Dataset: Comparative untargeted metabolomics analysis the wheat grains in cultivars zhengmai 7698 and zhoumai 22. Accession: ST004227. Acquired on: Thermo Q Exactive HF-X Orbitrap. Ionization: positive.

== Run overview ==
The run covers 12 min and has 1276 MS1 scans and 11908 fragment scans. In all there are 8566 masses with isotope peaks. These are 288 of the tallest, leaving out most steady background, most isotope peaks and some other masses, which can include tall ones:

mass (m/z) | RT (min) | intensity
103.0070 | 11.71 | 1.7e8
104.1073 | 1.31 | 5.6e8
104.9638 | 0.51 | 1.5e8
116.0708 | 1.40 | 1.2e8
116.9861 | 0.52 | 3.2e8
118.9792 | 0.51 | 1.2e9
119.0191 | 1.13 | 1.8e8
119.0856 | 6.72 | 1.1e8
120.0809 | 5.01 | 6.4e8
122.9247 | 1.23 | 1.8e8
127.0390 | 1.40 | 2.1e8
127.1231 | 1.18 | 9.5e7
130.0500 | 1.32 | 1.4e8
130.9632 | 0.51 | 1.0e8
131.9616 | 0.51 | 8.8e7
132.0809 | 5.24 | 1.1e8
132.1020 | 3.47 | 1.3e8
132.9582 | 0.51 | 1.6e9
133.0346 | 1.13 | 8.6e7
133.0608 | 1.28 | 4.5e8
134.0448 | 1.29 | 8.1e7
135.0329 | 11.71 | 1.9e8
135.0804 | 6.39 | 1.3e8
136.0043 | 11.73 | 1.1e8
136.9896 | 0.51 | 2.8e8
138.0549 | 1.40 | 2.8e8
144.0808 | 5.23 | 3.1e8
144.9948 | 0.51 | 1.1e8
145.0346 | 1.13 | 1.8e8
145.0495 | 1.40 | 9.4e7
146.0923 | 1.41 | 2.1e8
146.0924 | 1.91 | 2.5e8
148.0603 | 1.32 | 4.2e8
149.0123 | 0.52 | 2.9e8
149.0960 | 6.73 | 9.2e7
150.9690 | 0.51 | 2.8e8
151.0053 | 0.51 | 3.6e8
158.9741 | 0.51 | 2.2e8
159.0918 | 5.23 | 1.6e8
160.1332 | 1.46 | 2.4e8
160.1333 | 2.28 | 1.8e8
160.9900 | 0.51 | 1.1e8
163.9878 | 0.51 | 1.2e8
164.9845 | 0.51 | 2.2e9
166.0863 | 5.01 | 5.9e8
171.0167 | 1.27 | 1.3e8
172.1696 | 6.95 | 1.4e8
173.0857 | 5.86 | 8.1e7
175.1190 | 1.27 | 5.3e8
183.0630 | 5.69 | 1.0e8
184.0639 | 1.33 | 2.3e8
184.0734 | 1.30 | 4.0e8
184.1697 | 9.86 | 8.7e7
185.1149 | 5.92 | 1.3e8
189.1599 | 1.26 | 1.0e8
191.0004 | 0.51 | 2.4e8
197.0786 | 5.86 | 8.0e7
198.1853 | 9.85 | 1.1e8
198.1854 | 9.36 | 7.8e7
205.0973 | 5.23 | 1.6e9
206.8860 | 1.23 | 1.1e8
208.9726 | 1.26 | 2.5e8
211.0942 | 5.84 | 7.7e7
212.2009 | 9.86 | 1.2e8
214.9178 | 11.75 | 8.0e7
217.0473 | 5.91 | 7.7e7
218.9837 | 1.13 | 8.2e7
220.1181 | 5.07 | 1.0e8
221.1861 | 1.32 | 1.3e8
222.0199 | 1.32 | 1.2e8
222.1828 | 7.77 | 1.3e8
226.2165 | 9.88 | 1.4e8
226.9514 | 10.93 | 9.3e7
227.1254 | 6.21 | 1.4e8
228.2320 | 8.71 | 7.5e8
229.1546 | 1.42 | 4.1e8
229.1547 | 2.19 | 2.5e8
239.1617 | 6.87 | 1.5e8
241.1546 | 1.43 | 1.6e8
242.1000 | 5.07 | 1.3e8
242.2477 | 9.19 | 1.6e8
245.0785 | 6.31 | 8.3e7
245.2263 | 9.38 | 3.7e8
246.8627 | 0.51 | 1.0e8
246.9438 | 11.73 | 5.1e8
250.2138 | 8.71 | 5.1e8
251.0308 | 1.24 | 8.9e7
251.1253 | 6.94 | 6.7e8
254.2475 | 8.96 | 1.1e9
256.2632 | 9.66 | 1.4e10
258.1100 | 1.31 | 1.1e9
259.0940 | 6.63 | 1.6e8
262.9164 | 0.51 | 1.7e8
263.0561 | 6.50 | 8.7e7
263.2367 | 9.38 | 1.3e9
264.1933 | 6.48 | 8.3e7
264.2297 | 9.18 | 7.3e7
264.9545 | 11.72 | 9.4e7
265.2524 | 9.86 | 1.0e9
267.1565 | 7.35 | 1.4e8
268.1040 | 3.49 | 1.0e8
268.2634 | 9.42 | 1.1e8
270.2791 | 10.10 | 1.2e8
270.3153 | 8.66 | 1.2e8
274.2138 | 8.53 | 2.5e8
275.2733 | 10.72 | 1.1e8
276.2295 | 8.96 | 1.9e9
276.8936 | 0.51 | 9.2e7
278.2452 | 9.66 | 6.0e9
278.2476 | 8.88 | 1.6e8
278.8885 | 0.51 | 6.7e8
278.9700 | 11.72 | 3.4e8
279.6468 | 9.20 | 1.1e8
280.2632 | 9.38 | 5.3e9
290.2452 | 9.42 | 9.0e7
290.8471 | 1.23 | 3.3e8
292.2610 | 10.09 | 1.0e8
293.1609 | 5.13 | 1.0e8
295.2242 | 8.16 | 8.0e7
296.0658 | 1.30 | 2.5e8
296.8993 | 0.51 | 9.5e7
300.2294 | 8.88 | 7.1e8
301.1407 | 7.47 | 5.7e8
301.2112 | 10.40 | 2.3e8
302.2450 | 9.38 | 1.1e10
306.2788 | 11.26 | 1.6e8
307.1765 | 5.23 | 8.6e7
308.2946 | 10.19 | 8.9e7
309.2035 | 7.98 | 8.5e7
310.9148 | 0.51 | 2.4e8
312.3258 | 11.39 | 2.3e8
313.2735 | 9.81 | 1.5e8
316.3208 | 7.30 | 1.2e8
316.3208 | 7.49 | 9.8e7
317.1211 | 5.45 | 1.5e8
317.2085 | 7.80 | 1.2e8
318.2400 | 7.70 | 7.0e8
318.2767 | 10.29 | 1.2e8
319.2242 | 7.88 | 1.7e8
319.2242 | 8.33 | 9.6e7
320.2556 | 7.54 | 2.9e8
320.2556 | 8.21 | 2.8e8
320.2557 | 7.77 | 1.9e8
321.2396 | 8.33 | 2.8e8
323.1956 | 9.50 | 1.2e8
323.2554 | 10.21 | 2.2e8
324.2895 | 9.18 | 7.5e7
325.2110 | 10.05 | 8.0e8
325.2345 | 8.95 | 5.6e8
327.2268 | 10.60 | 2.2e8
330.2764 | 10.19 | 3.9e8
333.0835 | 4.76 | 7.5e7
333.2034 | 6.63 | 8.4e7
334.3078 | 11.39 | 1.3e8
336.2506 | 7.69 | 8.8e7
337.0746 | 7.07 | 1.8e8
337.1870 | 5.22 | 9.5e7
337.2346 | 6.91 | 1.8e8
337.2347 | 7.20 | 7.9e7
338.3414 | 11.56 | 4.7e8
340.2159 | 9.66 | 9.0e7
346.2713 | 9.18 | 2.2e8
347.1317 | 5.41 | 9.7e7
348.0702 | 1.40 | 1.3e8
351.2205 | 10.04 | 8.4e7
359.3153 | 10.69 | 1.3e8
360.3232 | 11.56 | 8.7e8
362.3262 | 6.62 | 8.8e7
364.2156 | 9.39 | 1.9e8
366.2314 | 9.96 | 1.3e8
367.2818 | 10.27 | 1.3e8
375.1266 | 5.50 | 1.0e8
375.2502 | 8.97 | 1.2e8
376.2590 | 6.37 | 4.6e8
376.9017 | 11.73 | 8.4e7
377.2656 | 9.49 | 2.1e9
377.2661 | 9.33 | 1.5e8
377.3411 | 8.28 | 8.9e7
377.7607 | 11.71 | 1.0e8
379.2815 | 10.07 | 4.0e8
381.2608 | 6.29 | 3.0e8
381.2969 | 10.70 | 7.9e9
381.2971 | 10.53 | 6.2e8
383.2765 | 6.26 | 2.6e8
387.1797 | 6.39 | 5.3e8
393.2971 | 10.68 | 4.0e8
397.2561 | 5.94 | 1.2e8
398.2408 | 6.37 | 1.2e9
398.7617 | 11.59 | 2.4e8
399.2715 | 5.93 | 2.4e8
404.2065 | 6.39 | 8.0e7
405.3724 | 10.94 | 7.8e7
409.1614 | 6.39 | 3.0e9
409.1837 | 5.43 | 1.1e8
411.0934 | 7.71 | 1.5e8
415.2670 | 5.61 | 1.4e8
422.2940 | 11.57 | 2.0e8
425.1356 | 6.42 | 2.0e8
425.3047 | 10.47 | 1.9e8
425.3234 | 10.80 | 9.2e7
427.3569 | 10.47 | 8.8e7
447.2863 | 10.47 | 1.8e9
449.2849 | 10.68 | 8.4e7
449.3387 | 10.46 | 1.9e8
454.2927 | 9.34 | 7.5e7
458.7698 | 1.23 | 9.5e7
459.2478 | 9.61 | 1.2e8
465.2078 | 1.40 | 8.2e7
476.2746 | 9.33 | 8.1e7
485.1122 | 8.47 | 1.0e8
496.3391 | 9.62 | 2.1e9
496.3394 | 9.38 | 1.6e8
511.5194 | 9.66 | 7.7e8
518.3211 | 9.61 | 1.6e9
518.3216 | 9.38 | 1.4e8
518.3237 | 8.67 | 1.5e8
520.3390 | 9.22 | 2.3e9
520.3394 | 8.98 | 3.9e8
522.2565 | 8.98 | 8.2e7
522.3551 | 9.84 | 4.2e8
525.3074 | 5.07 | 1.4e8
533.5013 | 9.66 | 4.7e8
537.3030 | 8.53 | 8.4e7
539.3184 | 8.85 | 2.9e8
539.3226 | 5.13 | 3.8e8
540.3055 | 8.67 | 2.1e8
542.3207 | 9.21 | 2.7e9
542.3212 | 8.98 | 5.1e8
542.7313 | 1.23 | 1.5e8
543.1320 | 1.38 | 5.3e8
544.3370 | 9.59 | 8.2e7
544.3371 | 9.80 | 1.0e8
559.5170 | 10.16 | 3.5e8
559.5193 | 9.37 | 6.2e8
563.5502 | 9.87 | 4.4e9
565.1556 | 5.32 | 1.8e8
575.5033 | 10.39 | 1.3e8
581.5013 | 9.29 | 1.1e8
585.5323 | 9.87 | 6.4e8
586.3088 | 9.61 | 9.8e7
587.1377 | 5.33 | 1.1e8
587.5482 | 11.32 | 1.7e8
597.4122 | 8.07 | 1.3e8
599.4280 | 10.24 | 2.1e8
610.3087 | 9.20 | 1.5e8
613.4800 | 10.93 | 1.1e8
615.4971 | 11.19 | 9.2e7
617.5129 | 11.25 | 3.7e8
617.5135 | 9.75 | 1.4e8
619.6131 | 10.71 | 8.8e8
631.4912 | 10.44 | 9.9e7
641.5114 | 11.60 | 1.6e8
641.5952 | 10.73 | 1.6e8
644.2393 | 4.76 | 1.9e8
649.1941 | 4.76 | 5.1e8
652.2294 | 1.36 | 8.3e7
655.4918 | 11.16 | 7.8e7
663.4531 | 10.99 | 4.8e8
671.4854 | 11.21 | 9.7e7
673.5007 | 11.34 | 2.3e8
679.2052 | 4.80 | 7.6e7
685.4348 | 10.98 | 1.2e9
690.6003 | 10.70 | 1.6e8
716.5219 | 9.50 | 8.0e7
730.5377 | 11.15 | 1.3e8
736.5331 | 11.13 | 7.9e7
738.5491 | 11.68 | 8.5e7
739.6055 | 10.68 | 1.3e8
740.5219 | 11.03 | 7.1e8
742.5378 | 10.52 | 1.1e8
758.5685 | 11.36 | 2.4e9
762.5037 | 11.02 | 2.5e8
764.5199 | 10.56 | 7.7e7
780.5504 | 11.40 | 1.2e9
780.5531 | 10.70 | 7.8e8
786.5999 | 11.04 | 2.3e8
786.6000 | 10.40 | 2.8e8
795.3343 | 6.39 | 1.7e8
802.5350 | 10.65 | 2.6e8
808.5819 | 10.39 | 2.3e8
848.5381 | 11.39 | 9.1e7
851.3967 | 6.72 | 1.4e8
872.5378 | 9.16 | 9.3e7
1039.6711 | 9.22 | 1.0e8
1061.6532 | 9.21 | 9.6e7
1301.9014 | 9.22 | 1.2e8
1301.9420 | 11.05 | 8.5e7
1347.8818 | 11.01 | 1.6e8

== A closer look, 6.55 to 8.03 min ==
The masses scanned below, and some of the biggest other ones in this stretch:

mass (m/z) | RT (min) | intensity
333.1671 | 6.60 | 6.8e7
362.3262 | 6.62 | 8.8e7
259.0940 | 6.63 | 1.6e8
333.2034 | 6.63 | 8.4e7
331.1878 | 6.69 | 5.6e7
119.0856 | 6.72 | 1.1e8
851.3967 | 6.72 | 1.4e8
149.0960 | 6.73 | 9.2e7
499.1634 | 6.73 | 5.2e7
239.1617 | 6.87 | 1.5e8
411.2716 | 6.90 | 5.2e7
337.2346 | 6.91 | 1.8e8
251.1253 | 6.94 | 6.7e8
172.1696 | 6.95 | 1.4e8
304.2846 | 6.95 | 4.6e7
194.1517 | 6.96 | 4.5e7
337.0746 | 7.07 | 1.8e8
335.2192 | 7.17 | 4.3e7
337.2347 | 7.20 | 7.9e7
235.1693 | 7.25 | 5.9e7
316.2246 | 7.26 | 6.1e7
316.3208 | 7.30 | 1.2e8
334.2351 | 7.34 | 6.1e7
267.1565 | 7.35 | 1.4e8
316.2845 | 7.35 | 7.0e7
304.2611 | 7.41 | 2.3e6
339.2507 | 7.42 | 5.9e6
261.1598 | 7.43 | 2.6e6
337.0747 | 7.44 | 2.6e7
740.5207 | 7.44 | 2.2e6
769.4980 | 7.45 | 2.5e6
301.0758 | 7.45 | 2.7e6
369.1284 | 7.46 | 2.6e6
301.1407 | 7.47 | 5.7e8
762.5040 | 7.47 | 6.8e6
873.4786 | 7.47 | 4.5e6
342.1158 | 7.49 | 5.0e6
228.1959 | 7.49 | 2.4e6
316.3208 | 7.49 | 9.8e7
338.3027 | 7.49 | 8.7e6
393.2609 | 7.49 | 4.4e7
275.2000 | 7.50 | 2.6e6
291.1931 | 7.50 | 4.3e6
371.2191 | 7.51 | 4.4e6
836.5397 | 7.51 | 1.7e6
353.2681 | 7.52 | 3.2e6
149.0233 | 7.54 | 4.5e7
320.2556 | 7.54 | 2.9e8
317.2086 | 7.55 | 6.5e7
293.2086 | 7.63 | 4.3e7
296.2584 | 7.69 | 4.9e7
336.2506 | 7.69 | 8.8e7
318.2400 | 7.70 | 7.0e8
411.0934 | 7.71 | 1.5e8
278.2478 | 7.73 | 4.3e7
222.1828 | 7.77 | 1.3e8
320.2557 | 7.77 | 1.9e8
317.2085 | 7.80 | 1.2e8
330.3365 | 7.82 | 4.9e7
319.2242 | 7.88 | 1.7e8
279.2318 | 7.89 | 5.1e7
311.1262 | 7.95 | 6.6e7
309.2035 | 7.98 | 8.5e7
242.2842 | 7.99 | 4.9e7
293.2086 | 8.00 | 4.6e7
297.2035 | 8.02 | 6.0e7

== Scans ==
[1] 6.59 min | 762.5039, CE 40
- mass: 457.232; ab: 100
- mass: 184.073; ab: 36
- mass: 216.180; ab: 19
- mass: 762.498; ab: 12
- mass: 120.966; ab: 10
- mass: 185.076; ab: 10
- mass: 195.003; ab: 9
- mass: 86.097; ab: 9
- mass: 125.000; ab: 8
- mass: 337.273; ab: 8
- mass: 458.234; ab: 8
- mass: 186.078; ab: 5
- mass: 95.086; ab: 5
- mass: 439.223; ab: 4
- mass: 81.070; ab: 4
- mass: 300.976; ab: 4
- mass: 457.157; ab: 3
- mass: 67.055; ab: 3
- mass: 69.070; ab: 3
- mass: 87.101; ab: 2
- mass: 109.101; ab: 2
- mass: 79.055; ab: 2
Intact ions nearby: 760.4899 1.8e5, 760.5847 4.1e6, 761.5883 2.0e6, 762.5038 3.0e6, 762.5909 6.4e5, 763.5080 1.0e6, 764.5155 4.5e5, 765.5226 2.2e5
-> Best ion formula, uncertain: C41H74NNaO8P+.
Peak formulas, by exact mass:
81.070: C6H9+
86.097: C5H12N+
95.086: C7H11+
195.003: C3H9NaO6P+
337.273: C19H38NaO3+
439.223: C21H37NaO6P+
457.232: C21H39NaO7P+
762.498: precursor

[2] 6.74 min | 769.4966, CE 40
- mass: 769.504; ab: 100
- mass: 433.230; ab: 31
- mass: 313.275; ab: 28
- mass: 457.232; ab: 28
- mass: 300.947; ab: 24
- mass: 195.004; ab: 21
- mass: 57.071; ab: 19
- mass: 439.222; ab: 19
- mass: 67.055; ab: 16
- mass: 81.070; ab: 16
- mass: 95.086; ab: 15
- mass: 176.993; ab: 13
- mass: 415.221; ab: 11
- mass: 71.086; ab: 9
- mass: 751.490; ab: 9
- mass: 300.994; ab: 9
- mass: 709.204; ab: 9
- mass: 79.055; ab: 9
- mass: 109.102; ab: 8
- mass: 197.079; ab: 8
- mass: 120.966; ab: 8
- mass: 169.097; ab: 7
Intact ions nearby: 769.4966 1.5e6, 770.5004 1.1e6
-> Best ion formula, uncertain: C40H75NaO10P+.
Peak formulas, by exact mass:
57.071: C4H9+
67.055: C5H7+
71.086: C5H11+
79.055: C6H7+
81.070: C6H9+
95.086: C7H11+
109.102: C8H13+
176.993: C3H7NaO5P+
195.004: C3H9NaO6P+
197.079: C8H14NaO4+
313.275: C19H37O3+
439.222: C21H37NaO6P+
457.232: C21H39NaO7P+
751.490: C40H73NaO9P+
769.504: precursor

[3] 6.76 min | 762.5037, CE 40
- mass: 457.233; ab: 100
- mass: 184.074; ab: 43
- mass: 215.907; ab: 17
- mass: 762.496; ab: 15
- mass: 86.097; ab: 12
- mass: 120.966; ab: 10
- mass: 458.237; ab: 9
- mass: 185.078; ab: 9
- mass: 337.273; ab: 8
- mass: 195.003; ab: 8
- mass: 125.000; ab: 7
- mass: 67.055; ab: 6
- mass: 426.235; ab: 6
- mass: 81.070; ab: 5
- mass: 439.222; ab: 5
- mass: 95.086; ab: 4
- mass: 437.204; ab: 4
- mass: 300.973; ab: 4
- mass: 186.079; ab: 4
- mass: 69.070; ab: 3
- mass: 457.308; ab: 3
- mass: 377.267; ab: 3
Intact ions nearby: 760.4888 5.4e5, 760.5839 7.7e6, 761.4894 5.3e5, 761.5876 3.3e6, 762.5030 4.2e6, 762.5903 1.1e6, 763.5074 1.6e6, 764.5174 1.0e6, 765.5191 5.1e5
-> Best ion formula, uncertain: C41H74NNaO8P+.
Peak formulas, by exact mass:
67.055: C5H7+
81.070: C6H9+
86.097: C5H12N+
95.086: C7H11+
195.003: C3H9NaO6P+
337.273: C19H38NaO3+
457.233: C21H39NaO7P+

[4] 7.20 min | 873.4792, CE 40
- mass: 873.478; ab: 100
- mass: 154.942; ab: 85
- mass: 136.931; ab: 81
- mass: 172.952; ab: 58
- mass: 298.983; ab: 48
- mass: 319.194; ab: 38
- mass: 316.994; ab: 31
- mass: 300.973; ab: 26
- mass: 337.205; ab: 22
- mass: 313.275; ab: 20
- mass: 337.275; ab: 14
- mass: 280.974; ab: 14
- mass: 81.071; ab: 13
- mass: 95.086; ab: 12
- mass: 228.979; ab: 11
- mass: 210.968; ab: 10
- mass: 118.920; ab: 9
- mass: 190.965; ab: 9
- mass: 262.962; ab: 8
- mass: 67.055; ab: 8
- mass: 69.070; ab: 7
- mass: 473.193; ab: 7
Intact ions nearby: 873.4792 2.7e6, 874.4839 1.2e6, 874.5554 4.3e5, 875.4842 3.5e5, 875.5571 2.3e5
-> Low-mass fragments fit 95.086 C7H11+, 81.071 C6H9+, 69.070 C5H9+, 67.055 C5H7+.

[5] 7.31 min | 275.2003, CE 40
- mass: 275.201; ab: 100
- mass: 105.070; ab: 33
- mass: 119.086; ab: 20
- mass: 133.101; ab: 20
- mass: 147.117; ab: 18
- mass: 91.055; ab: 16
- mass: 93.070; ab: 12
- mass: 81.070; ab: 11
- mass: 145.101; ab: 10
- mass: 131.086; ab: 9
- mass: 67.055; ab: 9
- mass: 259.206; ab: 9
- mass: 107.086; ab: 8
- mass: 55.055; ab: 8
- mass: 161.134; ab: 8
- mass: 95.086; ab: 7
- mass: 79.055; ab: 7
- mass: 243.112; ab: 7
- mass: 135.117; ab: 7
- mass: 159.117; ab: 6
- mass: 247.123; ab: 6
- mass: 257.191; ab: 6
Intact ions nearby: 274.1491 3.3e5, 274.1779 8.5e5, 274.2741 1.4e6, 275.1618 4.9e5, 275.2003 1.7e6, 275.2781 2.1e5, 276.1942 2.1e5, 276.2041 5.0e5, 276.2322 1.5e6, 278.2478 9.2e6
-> Ion formula C18H27O2+; adduct and structure open. Class: Fatty Acyls.
Peak formulas, by exact mass:
55.055: C4H7+
67.055: C5H7+
79.055: C6H7+
81.070: C6H9+
91.055: C7H7+
93.070: C7H9+
95.086: C7H11+
105.070: C8H9+
107.086: C8H11+
119.086: C9H11+
131.086: C10H11+
133.101: C10H13+
135.117: C10H15+
145.101: C11H13+
147.117: C11H15+
159.117: C12H15+
161.134: C12H17+
257.191: C18H25O+
275.201: precursor

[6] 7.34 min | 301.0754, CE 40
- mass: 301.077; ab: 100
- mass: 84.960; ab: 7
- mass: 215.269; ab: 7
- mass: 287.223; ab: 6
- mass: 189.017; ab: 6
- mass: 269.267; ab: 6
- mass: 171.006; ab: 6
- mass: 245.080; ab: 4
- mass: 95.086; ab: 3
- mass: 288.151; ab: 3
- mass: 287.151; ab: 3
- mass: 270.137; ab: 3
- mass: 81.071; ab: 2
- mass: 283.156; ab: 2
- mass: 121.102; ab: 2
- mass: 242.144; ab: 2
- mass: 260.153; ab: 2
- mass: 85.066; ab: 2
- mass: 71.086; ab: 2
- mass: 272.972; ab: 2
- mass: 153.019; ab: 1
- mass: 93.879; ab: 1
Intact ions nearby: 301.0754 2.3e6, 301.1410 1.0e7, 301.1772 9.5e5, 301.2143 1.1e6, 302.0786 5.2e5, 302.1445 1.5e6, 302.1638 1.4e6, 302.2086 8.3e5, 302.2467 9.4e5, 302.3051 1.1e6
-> Low-mass fragments fit 121.102 C9H13+, 95.086 C7H11+, 85.066 C5H9O+, 81.071 C6H9+, 71.086 C5H11+. The spectrum may be mixed.

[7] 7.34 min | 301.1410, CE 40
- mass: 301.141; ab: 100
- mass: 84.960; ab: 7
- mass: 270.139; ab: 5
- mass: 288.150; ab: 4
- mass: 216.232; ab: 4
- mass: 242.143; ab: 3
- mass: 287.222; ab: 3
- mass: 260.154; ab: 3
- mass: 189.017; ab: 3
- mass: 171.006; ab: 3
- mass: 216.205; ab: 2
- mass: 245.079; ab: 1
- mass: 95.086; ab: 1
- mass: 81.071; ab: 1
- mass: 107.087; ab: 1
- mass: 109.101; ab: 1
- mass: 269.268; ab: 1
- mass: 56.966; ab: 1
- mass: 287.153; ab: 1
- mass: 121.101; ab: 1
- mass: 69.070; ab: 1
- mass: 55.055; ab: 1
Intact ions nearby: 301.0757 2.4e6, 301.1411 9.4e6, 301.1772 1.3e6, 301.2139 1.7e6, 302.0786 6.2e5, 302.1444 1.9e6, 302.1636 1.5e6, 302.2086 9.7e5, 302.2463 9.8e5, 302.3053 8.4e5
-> Ion formula C16H22NaO4+; adduct and structure open. This scan alone may not settle the call.

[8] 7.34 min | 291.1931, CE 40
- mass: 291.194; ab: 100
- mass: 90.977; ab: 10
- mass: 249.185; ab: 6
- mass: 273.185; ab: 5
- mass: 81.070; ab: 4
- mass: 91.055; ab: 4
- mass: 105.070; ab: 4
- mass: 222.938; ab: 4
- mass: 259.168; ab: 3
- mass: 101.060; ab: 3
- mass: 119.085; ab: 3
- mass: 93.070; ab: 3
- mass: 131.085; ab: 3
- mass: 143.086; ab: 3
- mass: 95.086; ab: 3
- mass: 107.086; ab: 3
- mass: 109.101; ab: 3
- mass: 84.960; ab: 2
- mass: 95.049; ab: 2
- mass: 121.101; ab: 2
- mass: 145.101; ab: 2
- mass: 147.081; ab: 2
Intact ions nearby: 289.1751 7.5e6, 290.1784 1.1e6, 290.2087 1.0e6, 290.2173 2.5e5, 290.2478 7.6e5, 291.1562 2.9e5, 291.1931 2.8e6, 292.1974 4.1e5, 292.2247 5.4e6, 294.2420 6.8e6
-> Losses from the precursor: CH4O to 259.168. Low-mass fragments fit 145.101 C11H13+, 121.101 C9H13+, 109.101 C8H13+, 107.086 C8H11+, 101.060 C5H9O2+, 95.086 C7H11+, 95.049 C6H7O+, 93.070 C7H9+, 91.055 C7H7+, 81.070 C6H9+. Often a marker: 91.055 (benzyl or tropylium); isomers are possible.

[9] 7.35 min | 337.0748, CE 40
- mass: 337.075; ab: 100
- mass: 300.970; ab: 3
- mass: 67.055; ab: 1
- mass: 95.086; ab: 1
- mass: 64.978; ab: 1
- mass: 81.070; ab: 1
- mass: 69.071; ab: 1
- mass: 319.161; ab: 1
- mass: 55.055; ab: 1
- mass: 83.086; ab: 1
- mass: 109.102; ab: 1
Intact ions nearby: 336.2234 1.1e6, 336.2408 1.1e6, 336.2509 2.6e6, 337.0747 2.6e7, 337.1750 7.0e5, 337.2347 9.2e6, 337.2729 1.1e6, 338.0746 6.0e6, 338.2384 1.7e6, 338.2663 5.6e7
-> Low-mass fragments fit 109.102 C8H13+, 95.086 C7H11+, 83.086 C6H11+, 81.070 C6H9+, 69.071 C5H9+, 67.055 C5H7+, 55.055 C4H7+.

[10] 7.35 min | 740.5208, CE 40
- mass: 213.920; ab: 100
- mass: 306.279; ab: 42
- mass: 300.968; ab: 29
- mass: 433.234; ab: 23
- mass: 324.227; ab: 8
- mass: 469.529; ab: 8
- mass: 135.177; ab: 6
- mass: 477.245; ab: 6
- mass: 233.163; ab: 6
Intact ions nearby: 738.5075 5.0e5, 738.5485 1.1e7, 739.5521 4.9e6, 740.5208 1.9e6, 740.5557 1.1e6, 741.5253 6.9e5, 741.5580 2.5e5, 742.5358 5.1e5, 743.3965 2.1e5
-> Best ion formula, uncertain: C41H75NO8P+. This scan alone may not settle the call.

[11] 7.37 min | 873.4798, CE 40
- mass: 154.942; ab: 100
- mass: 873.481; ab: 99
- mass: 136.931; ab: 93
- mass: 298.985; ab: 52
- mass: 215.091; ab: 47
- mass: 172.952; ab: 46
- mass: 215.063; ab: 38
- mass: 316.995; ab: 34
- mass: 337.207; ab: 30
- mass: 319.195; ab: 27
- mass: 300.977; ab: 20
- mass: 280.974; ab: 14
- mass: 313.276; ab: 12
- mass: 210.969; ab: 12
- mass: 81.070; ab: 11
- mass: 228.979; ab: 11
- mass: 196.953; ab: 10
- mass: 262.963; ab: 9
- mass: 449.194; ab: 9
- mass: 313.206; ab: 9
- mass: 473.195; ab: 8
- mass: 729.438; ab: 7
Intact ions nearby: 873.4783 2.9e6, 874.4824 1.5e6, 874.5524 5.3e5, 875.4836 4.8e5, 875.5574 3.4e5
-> Low-mass fragments fit 81.070 C6H9+.

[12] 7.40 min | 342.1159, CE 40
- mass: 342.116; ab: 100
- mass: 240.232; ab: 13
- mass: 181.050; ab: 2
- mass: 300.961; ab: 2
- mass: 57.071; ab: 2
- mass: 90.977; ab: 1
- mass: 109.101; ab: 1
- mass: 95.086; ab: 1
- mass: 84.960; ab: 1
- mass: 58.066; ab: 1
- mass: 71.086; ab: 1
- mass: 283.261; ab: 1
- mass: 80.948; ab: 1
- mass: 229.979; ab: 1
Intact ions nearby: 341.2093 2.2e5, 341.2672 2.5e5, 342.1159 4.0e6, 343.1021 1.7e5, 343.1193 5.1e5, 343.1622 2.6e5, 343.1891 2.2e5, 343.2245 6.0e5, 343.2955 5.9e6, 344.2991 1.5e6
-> Low-mass fragments fit 109.101 C8H13+, 95.086 C7H11+, 57.071 C4H9+.

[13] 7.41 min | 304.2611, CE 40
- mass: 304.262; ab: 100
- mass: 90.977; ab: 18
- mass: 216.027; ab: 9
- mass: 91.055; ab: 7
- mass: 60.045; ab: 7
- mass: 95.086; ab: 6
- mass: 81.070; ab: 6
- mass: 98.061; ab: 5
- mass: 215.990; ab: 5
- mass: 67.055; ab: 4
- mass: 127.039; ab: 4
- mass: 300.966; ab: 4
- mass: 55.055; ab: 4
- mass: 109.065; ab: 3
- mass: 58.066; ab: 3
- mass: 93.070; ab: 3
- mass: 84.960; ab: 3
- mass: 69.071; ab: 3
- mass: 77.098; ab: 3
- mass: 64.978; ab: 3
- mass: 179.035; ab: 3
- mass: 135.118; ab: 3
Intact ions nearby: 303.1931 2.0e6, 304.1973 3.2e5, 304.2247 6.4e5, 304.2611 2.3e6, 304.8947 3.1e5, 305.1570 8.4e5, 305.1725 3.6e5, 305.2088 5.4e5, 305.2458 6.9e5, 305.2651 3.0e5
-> Ion formula C18H35NNaO+; adduct and structure open. This ion alone may not settle the call.

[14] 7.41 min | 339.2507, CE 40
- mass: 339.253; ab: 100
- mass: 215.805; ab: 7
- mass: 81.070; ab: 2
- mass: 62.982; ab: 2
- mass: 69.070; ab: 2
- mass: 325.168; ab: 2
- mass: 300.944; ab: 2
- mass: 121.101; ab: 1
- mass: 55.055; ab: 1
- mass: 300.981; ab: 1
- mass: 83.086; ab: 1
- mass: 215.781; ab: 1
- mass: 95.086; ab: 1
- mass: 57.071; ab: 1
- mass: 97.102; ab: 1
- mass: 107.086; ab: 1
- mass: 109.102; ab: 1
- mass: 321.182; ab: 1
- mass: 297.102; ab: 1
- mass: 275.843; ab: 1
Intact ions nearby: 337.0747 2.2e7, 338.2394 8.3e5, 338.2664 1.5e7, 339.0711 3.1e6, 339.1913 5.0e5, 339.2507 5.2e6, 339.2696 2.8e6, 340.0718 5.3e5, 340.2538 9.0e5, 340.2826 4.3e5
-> Low-mass fragments fit 121.101 C9H13+, 109.102 C8H13+, 107.086 C8H11+, 97.102 C7H13+, 95.086 C7H11+, 83.086 C6H11+, 81.070 C6H9+, 69.070 C5H9+, 57.071 C4H9+, 55.055 C4H7+. The spectrum may be mixed.

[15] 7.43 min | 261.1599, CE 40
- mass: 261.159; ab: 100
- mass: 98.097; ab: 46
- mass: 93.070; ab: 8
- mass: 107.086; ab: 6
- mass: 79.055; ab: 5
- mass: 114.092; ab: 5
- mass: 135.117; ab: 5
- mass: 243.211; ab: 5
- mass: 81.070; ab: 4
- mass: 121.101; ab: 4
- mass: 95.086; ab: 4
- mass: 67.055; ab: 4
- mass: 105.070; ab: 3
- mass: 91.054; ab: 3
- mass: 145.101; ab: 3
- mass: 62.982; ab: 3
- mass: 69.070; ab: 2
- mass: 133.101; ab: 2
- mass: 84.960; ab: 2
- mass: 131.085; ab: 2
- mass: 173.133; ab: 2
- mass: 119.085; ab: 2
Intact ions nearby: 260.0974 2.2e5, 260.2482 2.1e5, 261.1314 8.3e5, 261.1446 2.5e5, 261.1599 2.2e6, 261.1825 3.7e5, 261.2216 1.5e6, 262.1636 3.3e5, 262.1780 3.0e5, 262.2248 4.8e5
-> Ranked ion formulas (unconfirmed): C15H21N2O2+ 0.60. Top candidate: [M+H]+ of C15H20N2O2. Assuming C15H21N2O2+: assigned product ions: 173.133 C13H17+, 145.101 C11H13+, 135.117 C10H15+, 133.101 C10H13+, 131.085 C10H11+, 121.101 C9H13+, 119.085 C9H11+, 114.092 C6H12NO+, 107.086 C8H11+, 105.070 C8H9+, 98.097 C6H12N+, 95.086 C7H11+, 93.070 C7H9+, 91.054 C7H7+, 81.070 C6H9+, 79.055 C6H7+, 69.070 C5H9+, 67.055 C5H7+. The spectrum may be mixed.

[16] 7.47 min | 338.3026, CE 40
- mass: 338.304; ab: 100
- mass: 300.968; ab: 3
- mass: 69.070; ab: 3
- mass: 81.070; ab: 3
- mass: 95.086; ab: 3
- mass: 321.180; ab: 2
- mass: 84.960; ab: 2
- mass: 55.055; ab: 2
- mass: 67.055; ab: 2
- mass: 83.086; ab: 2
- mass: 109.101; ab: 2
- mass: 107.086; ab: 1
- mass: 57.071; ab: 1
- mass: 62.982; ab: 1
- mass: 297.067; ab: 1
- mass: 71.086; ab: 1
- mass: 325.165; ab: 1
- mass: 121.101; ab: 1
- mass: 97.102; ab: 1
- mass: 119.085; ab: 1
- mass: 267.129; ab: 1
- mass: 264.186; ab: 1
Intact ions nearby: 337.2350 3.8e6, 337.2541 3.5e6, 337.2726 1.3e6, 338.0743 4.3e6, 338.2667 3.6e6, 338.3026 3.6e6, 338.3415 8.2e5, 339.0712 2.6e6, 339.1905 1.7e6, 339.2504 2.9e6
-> Ion formula C19H41NNaO2+; adduct and structure open. This ion alone may not settle the call. The spectrum may be mixed.
Peak formulas, by exact mass:
55.055: C4H7+
57.071: C4H9+
67.055: C5H7+
69.070: C5H9+
71.086: C5H11+
81.070: C6H9+
83.086: C6H11+
95.086: C7H11+
97.102: C7H13+
107.086: C8H11+
109.101: C8H13+
121.101: C9H13+
338.304: precursor

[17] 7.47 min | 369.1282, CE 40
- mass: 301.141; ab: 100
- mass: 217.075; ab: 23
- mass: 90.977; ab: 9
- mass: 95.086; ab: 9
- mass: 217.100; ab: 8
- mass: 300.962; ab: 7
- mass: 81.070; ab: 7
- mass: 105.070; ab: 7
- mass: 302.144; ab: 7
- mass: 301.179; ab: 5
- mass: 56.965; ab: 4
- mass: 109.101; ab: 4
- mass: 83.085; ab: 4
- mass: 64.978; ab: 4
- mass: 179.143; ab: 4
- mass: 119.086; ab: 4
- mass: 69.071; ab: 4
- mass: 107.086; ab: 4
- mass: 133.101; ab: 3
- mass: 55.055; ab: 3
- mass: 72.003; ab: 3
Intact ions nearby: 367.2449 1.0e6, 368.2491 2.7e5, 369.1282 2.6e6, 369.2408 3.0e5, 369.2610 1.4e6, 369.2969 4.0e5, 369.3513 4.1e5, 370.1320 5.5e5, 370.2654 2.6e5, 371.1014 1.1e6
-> Ranked ion formulas (unconfirmed): C12H27NaO9P+ 0.18; C16H21N2O8+ 0.08. Low-mass fragments fit 105.070 C8H9+, 95.086 C7H11+, 81.070 C6H9+.

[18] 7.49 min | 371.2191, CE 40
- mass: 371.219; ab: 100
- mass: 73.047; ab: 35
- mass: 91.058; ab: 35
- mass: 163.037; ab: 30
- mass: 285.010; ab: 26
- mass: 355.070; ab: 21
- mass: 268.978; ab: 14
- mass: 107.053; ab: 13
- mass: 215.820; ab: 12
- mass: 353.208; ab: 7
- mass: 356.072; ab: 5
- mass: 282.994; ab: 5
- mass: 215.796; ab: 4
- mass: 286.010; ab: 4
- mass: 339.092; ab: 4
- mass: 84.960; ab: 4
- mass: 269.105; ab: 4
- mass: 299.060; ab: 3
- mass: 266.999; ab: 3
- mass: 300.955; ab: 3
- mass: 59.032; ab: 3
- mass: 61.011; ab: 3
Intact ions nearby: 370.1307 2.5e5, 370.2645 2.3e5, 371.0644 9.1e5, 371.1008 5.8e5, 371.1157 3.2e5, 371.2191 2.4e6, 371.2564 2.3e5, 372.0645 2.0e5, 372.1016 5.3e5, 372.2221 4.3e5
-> Reads as siloxane background ion.

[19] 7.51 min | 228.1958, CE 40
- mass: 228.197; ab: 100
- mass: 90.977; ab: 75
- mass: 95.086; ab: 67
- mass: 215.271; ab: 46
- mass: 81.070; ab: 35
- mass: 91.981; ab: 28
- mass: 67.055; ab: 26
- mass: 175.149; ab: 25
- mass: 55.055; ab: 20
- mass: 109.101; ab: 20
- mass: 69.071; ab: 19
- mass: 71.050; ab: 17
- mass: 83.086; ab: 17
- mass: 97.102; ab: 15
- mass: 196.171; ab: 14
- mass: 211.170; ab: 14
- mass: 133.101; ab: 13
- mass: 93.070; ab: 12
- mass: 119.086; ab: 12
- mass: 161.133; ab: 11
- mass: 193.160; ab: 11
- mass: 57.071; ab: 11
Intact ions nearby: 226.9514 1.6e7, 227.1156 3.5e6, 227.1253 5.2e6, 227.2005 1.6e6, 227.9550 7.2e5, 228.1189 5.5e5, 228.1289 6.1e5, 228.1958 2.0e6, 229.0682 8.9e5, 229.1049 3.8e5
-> Likely formula C13H25NO2 ([M+H]+, ion C13H26NO2+). The spectrum may be mixed.
Ranked candidates for C13H25NO2 [M+H]+:
13-aminotridec-8-enoic acid, NCCCCC=CCCCCCCC(=O)O 16%
1-(heptan-2-ylamino)cyclopentane-1-carboxylic acid, CCCCCC(C)NC1(C(=O)O)CCCC1 6%
methyl 12-aminododec-2-enoate, COC(=O)C=CCCCCCCCCCN 4%
something else 74%
Peak formulas, by exact mass:
55.055: C4H7+
57.071: C4H9+
67.055: C5H7+
69.071: C5H9+
71.050: C4H7O+
81.070: C6H9+
83.086: C6H11+
93.070: C7H9+
95.086: C7H11+
97.102: C7H13+
109.101: C8H13+
119.086: C9H11+
133.101: C10H13+
161.133: C12H17+
175.149: C13H19+
193.160: C13H21O+
196.171: C12H22NO+
211.170: C13H23O2+
228.197: precursor

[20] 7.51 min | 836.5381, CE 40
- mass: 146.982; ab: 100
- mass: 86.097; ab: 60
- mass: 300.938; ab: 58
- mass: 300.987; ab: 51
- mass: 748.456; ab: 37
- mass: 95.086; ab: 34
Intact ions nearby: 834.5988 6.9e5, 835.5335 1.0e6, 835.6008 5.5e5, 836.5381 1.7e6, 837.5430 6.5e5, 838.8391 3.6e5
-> Best ion formula, uncertain: C44H80NNaO10P+. This scan alone may not settle the call.
Peak formulas, by exact mass:
86.097: C5H12N+
95.086: C7H11+
146.982: C2H5NaO4P+
748.456: C39H68NNaO9P+

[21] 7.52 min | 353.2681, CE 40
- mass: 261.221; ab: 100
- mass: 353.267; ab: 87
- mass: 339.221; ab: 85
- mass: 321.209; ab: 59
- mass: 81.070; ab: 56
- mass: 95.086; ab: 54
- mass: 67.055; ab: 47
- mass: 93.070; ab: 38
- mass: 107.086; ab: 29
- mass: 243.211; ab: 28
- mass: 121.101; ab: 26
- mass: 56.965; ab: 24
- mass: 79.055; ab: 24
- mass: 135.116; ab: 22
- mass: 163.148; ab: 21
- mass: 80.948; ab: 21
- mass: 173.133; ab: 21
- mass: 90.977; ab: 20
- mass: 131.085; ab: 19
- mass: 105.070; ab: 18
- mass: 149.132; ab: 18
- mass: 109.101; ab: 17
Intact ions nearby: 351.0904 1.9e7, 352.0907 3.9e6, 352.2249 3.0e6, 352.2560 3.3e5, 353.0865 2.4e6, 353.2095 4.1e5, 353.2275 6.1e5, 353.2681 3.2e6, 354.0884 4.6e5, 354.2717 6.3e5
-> Likely formula C21H36O4 ([M+H]+, ion C21H37O4+). The spectrum may be mixed.
Peak formulas, by exact mass:
67.055: C5H7+
79.055: C6H7+
81.070: C6H9+
93.070: C7H9+
95.086: C7H11+
105.070: C8H9+
107.086: C8H11+
109.101: C8H13+
121.101: C9H13+
131.085: C10H11+
135.116: C10H15+
149.132: C11H17+
163.148: C12H19+
173.133: C13H17+
243.211: C18H27+
261.221: C18H29O+
353.267: precursor

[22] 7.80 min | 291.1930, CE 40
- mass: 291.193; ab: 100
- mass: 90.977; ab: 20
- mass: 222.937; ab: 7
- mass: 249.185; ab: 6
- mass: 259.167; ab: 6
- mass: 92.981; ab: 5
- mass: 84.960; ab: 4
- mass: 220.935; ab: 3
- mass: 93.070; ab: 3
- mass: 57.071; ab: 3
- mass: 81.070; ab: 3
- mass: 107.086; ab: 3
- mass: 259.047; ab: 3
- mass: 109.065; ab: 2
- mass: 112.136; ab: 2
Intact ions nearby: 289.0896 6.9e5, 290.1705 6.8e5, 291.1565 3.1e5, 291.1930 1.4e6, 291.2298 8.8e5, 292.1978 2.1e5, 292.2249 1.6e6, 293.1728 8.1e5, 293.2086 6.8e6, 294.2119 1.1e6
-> Best ion formula, uncertain: C16H28NaO3+.

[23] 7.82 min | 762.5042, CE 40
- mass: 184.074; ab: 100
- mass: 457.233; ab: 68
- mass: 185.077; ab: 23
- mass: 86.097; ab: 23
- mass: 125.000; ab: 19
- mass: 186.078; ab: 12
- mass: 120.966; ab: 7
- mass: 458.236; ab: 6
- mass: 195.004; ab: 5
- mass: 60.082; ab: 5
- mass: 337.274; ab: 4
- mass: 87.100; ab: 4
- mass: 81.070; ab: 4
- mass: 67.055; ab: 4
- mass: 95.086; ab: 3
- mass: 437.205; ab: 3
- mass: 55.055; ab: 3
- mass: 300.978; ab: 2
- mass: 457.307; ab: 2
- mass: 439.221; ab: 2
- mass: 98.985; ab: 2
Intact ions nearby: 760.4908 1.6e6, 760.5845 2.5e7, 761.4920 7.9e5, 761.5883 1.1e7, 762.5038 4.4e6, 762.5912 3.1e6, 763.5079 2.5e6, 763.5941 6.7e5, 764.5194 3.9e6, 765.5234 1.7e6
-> Best ion formula, uncertain: C41H74NNaO8P+.
Peak formulas, by exact mass:
60.082: C3H10N+
86.097: C5H12N+
195.004: C3H9NaO6P+
457.233: C21H39NaO7P+

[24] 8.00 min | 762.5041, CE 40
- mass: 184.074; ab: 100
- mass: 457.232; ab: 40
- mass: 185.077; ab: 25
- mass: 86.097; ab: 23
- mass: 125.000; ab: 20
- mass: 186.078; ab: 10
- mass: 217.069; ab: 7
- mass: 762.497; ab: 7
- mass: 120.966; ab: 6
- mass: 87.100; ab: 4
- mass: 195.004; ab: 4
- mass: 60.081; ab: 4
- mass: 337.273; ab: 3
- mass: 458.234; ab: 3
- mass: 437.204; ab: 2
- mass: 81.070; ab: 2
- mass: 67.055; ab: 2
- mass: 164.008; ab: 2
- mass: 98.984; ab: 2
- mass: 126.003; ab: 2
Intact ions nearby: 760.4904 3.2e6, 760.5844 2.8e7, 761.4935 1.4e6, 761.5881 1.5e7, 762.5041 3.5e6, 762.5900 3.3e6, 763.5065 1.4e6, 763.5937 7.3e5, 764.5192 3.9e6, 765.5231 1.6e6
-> Best ion formula, uncertain: C41H74NNaO8P+.
Peak formulas, by exact mass:
86.097: C5H12N+
457.232: C21H39NaO7P+

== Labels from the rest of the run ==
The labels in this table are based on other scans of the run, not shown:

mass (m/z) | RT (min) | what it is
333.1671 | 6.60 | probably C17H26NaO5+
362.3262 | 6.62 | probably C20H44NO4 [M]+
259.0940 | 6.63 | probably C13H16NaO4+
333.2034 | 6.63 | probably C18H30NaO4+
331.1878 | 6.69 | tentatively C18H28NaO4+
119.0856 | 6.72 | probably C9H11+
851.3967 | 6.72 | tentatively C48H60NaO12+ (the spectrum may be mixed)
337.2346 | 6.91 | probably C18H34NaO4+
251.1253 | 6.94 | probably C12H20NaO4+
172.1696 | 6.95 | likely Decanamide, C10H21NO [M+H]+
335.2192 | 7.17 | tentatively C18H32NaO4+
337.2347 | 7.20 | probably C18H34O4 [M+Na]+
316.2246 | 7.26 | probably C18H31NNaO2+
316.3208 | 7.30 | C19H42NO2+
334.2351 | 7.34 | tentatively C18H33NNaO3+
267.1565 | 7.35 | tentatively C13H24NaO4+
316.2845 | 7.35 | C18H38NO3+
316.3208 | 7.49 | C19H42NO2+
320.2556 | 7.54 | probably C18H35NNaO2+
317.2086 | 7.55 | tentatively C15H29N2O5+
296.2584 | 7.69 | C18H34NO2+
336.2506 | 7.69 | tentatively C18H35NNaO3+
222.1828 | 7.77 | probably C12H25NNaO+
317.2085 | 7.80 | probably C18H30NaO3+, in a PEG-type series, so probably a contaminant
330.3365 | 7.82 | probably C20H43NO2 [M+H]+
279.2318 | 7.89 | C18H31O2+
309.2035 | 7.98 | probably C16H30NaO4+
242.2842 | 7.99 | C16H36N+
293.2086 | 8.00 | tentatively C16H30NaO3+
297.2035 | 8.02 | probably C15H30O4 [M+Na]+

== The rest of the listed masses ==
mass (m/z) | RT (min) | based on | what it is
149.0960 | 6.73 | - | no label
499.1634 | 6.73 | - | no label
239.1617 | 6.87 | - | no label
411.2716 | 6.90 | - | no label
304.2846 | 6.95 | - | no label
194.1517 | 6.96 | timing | probably [M+Na]+ of the molecule that gives 172.1696 (likely Decanamide)
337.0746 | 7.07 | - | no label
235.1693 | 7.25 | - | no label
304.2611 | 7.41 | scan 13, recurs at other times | probably C18H35NNaO+ (perhaps background, or a peak's tail)
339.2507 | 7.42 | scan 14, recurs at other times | no label (perhaps background, or a peak's tail)
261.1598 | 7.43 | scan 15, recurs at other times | no label (perhaps background, or a peak's tail)
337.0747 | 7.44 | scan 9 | no label
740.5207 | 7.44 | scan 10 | tentatively C41H75NO8P+
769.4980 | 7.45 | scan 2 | tentatively C40H75NaO10P+
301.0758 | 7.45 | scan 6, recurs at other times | no label (perhaps background, or a peak's tail)
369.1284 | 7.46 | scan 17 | no label
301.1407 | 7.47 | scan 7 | probably C16H22NaO4+
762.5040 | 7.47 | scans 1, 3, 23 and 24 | tentatively C41H74NNaO8P+
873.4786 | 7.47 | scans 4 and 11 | no label
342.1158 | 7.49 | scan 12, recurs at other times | no label (perhaps background, or a peak's tail)
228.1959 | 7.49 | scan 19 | probably C13H25NO2 [M+H]+ (the spectrum may be mixed)
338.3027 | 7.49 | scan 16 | probably C19H41NNaO2+ (the spectrum may be mixed)
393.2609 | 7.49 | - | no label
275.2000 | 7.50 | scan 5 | C18H27O2+
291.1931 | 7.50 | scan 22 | tentatively C16H28NaO3+
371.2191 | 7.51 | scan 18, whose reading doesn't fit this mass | no label
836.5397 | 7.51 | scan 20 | tentatively C44H80NNaO10P+
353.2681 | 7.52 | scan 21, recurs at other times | probably C21H36O4 [M+H]+ (the spectrum may be mixed) (perhaps background, or a peak's tail)
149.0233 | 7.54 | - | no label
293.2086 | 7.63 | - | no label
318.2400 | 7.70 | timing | probably [M+Na]+ of the molecule that gives 296.2584 (C18H33NO2)
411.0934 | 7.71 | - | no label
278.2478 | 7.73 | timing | probably [M+H-H2O]+ of the molecule that gives 296.2584 (C18H33NO2)
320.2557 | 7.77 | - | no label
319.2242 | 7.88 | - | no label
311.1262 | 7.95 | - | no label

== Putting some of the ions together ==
- At 6.95 min, 2 masses probably come from one molecule, likely Decanamide (C10H21NO): 172.1696 [M+H]+ and 194.1517 [M+Na]+.
- At 7.69 min, 3 masses probably come from one molecule, C18H33NO2: 296.2584 [M+H]+, 318.2400 [M+Na]+ and 278.2478 [M+H-H2O]+.